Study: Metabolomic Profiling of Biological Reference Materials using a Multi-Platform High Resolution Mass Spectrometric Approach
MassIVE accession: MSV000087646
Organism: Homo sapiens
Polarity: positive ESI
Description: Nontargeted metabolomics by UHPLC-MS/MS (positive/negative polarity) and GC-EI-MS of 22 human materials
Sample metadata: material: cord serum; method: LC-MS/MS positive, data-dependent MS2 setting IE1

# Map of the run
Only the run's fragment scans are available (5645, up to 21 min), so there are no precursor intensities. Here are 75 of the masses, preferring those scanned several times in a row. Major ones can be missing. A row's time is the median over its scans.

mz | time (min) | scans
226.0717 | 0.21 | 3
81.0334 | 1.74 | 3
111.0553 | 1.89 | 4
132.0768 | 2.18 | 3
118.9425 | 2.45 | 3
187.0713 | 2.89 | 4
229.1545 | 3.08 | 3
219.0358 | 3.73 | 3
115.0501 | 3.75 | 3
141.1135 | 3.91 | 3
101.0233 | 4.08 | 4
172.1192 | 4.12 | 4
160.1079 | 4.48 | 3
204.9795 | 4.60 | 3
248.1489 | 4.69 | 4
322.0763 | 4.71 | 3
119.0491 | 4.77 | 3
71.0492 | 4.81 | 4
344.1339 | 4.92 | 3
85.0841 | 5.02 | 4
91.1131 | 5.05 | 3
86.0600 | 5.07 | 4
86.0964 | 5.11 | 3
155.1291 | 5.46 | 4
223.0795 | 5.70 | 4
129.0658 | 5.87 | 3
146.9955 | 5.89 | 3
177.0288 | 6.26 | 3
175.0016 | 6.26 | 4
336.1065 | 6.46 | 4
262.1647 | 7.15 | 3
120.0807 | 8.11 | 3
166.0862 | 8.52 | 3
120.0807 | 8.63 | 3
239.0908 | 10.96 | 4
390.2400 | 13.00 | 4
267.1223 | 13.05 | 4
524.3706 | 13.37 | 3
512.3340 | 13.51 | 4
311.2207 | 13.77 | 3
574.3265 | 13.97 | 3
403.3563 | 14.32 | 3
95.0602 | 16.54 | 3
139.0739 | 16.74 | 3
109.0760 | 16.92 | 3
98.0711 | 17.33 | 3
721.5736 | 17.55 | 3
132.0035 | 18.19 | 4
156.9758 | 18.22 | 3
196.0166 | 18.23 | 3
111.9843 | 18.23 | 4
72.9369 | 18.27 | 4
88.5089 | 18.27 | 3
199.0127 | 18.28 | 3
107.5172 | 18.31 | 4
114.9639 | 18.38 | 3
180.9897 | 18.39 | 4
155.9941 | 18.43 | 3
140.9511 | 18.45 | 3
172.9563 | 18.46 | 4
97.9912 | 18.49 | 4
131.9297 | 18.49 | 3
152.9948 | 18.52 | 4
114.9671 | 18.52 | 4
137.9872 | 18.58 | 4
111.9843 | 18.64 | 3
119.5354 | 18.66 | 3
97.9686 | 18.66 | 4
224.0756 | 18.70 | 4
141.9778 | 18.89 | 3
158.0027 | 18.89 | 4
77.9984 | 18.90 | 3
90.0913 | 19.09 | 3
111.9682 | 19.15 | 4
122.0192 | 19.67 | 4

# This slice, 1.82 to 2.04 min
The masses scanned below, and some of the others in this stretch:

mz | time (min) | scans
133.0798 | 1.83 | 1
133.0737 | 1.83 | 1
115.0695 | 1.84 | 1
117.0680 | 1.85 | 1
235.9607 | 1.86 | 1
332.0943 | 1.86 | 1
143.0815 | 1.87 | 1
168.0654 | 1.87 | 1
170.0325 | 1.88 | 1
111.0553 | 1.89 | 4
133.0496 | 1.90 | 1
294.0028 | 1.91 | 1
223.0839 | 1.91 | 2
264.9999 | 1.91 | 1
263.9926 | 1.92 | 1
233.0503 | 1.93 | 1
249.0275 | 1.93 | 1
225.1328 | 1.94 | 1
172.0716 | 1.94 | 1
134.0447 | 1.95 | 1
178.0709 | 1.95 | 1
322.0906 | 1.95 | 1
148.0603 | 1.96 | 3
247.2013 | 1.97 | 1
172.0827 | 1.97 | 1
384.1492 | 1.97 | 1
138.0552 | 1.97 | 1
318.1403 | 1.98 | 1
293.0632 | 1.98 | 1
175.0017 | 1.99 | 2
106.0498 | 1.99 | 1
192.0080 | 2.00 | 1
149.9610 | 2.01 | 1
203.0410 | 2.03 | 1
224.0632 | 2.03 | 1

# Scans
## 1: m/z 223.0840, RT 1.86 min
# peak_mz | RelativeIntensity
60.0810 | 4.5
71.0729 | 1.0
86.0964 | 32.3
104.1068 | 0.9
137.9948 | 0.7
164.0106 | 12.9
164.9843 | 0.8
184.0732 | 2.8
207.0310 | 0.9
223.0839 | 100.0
C7H16N2O4P+; most likely C7H16N2O4P as [M]+. No structure assigned. Confidence 0.95.
Peaks:
60.0810 = C3H10N+
86.0964 = C5H12N+
164.0106 = C4H7NO4P+ loss of C3H9N
184.0732 = C5H15NO4P+ loss of C2HN
223.0839 = C7H16N2O4P+ precursor
Chance of each structure for C7H16N2O4P [M]+:
0.23 C[N+](C)(C)CCOP(=O)(O)OCC#N (in silico)
0.77 none of these

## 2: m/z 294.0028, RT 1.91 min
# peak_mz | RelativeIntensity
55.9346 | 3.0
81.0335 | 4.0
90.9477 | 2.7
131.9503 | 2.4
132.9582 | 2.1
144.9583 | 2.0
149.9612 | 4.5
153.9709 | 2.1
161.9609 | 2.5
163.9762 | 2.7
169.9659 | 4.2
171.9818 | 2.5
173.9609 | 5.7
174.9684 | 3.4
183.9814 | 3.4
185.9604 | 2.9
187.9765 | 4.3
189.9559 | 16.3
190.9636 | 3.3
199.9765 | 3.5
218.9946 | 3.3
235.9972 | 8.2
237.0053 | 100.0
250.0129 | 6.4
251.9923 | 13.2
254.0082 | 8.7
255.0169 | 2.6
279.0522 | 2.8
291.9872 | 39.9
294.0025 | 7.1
Reads as inorganic or metal-containing ion. Confidence 0.65.

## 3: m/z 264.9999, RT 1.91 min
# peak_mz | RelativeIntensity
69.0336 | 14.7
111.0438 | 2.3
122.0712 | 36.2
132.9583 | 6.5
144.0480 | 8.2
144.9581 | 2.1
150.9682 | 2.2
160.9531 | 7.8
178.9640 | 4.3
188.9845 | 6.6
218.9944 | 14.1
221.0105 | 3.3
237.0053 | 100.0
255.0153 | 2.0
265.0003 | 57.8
Reads as iron adduct ion (FeC7H13O7+). Confidence 0.70.

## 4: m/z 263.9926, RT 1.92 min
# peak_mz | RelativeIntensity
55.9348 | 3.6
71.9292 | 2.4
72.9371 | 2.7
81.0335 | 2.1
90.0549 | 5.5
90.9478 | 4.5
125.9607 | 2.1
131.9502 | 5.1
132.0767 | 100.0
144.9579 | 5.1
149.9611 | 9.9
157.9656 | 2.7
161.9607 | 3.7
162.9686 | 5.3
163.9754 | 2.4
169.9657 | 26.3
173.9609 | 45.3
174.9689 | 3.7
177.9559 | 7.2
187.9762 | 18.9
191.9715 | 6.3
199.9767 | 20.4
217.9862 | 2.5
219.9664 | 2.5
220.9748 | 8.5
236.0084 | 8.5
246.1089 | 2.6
Reads as inorganic or metal-containing ion. Confidence 0.80.

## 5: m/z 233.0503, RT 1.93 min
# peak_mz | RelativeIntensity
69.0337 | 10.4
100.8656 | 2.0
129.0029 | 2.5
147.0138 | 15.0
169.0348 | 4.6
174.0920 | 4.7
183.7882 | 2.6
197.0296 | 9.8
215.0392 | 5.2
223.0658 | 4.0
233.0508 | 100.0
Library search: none. No formula scored well. Precursor loses H2O to 215.0392, 2 H2O to 197.0296, CH2O2 + H2O to 169.0348.

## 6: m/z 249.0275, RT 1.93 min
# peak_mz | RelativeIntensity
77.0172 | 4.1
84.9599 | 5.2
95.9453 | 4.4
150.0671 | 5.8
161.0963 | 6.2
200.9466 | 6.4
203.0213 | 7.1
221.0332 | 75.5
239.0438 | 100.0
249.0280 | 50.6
Reads as metal adduct ion. Confidence 0.57.

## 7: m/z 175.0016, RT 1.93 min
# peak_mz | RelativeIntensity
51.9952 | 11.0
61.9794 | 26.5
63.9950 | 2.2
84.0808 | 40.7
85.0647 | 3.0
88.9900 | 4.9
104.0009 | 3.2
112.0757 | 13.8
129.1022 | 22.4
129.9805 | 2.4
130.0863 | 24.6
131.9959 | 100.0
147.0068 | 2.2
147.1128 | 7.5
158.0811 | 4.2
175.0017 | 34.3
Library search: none. No formula scored well. Precursor loses HNCO to 131.9959.

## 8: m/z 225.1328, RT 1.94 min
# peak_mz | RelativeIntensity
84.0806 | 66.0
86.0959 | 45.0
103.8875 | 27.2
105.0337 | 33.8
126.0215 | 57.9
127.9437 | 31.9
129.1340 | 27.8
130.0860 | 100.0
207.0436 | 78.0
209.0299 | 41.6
Ion formula probably C8H18N4NaO2+. This ion alone may not settle the call.

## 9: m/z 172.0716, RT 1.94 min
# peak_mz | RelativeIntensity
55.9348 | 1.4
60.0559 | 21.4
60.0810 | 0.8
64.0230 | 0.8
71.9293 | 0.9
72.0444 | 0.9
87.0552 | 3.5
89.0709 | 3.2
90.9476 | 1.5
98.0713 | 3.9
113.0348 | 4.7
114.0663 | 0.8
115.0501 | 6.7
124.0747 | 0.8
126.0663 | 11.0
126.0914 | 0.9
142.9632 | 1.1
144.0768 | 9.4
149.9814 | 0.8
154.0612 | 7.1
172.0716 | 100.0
C6H10N3O3+; most likely C6H9N3O3 as [M+H]+. No structure assigned. Confidence 0.70.
Peaks:
72.0444 = C3H6NO+
87.0552 = C3H7N2O+ loss of C3H3NO2
89.0709 = C3H9N2O+ loss of C3HNO2
98.0713 = C4H8N3+ loss of C2H2O3
113.0348 = C4H5N2O2+ loss of C2H5NO
115.0501 = C4H7N2O2+ loss of C2H3NO
126.0663 = C5H8N3O+ loss of CH2O2
144.0768 = C5H10N3O2+ loss of CO
154.0612 = C6H8N3O2+ loss of H2O
172.0716 = C6H10N3O3+ precursor
Chance of each structure for C6H9N3O3 [M+H]+:
0.08 N=C1NC(=O)CCC(C(=O)O)N1 (in silico)
0.05 CN1C(=N)NC(=O)C1CC(=O)O (in silico)
0.04 1,4,7-triazonane-2,5,8-trione, O=C1CNC(=O)CNC(=O)CN1
0.83 none of these

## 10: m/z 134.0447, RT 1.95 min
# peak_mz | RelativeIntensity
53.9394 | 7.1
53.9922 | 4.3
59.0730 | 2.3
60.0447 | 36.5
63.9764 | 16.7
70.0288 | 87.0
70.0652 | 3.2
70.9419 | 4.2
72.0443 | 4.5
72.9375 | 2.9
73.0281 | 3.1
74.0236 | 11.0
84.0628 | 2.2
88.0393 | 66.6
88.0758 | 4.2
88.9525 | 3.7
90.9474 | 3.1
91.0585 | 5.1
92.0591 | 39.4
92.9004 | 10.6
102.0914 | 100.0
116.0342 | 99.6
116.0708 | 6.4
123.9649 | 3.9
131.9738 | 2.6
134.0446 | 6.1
C4H8NO4+; most likely C4H7NO4 as [M+H]+. No structure assigned. Confidence 0.85.
Peaks:
60.0447 = C2H6NO+ loss of C2H2O3
70.0288 = C3H4NO+ loss of CH2O2 + H2O
72.0443 = C3H6NO+ loss of CH2O3
74.0236 = C2H4NO2+ loss of C2H4O2
88.0393 = C3H6NO2+ loss of CH2O2
116.0342 = C4H6NO3+ loss of H2O
134.0446 = C4H8NO4+ precursor

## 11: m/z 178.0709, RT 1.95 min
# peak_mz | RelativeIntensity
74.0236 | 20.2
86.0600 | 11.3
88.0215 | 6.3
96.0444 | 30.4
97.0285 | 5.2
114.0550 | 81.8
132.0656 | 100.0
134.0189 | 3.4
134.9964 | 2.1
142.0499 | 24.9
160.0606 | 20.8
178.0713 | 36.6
Composition C6H12NO5+; not identified further. Confidence 1.00.
Peaks:
74.0236 = C2H4NO2+
86.0600 = C4H8NO+ loss of C2H4O4
96.0444 = C5H6NO+
97.0285 = C5H5O2+
114.0550 = C5H8NO2+ loss of CH2O2 + H2O
132.0656 = C5H10NO3+ loss of CH2O2
142.0499 = C6H8NO3+ loss of 2 H2O
160.0606 = C6H10NO4+ loss of H2O
178.0713 = C6H12NO5+ precursor

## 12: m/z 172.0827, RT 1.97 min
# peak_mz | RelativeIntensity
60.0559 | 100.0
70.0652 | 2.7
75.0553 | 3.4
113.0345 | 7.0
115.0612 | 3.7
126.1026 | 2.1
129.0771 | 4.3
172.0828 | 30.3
C5H10N5O2+; most likely C5H9N5O2 as [M+H]+. No structure assigned. Confidence 0.93.
Peaks:
113.0345 = C4H5N2O2+ loss of CH5N3
129.0771 = C4H9N4O+ loss of HNCO
172.0828 = C5H10N5O2+ precursor

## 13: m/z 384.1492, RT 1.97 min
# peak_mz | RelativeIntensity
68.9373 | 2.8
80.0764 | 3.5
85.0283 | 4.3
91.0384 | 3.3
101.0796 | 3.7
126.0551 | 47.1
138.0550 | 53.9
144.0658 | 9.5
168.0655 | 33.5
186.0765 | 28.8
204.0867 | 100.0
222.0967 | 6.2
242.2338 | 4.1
[M+H]+ of C14H25NO11: Gal.beta.1-4GlcNAc, CC(=O)NC1C(O)OC(CO)C(OC2OC(CO)C(O)C(O)C2O)C1O, or an isomer much like it. Confidence 0.99. Likely class: Organooxygen compounds.
Peaks:
85.0283 = C4H5O2+
126.0551 = C6H8NO2+
138.0550 = C7H8NO2+
144.0658 = C6H10NO3+
168.0655 = C8H10NO3+
186.0765 = C8H12NO4+
204.0867 = C8H14NO5+
222.0967 = C8H16NO6+
Chance of each structure for C14H25NO11 [M+H]+:
0.27 Gal.beta.1-4GlcNAc, CC(=O)NC1C(O)OC(CO)C(OC2OC(CO)C(O)C(O)C2O)C1O
0.14 Glycan Lacto-N-biose, CC(=O)NC1C(O)OC(CO)C(O)C1OC1OC(CO)C(O)C(O)C1O
0.07 beta-Galp-(1->6)-GlcNAcp, CC(=O)NC1C(O)OC(COC2OC(CO)C(O)C(O)C2O)C(O)C1O
0.03 beta-GalpNAc-(1->2)-Galp, CC(=O)NC1C(OC2C(O)OC(CO)C(O)C2O)OC(CO)C(O)C1O
0.49 none of these

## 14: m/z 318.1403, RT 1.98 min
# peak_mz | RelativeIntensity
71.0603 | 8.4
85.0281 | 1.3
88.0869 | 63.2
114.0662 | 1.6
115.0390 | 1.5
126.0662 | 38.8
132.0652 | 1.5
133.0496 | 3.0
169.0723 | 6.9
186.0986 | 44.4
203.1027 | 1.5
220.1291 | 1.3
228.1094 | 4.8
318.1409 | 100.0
C11H20N5O6+ fits the precursor's mass; [M+H]+ of C11H19N5O6. Structure not assigned.
Peaks:
71.0603 = C3H7N2+
88.0869 = C3H10N3+
126.0662 = C5H8N3O+
133.0496 = C5H9O4+
169.0723 = C6H9N4O2+
186.0986 = C6H12N5O2+
228.1094 = C8H14N5O3+ loss of C3H6O3
318.1409 = C11H20N5O6+ precursor

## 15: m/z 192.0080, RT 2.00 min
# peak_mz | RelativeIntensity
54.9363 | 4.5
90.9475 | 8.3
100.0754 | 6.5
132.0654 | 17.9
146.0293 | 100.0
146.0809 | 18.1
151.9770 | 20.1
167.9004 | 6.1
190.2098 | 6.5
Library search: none. No formula scored well.

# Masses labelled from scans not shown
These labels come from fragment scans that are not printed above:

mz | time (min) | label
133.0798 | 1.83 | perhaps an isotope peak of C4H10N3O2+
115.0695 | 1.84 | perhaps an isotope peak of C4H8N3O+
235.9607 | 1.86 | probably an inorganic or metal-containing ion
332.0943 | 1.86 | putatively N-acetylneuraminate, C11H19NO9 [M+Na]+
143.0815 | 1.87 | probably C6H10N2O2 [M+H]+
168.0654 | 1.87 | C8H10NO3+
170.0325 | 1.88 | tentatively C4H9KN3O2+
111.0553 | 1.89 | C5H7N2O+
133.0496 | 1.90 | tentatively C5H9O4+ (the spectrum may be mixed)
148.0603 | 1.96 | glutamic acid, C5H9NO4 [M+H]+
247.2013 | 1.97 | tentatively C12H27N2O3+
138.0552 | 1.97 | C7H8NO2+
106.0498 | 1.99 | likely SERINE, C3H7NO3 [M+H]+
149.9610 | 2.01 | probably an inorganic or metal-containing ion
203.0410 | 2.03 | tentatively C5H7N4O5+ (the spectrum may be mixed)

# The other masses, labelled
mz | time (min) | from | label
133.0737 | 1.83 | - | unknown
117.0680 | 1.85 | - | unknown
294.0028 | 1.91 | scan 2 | probably an inorganic or metal-containing ion
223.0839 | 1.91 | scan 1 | probably C7H16N2O4P [M]+
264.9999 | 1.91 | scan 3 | probably an iron adduct ion
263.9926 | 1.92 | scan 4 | probably an inorganic or metal-containing ion
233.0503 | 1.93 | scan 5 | unknown
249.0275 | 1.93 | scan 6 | probably a metal adduct ion
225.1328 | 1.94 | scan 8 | tentatively C8H18N4NaO2+
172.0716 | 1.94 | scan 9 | probably C6H9N3O3 [M+H]+
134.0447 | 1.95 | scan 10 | probably C4H7NO4 [M+H]+
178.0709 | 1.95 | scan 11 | C6H12NO5+
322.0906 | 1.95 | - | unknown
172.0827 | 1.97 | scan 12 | probably C5H9N5O2 [M+H]+
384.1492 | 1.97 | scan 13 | Gal.beta.1-4GlcNAc or an isomer, C14H25NO11 [M+H]+
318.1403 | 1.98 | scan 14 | probably C11H19N5O6 [M+H]+
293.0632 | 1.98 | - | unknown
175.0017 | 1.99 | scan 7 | unknown
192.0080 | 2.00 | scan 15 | unknown
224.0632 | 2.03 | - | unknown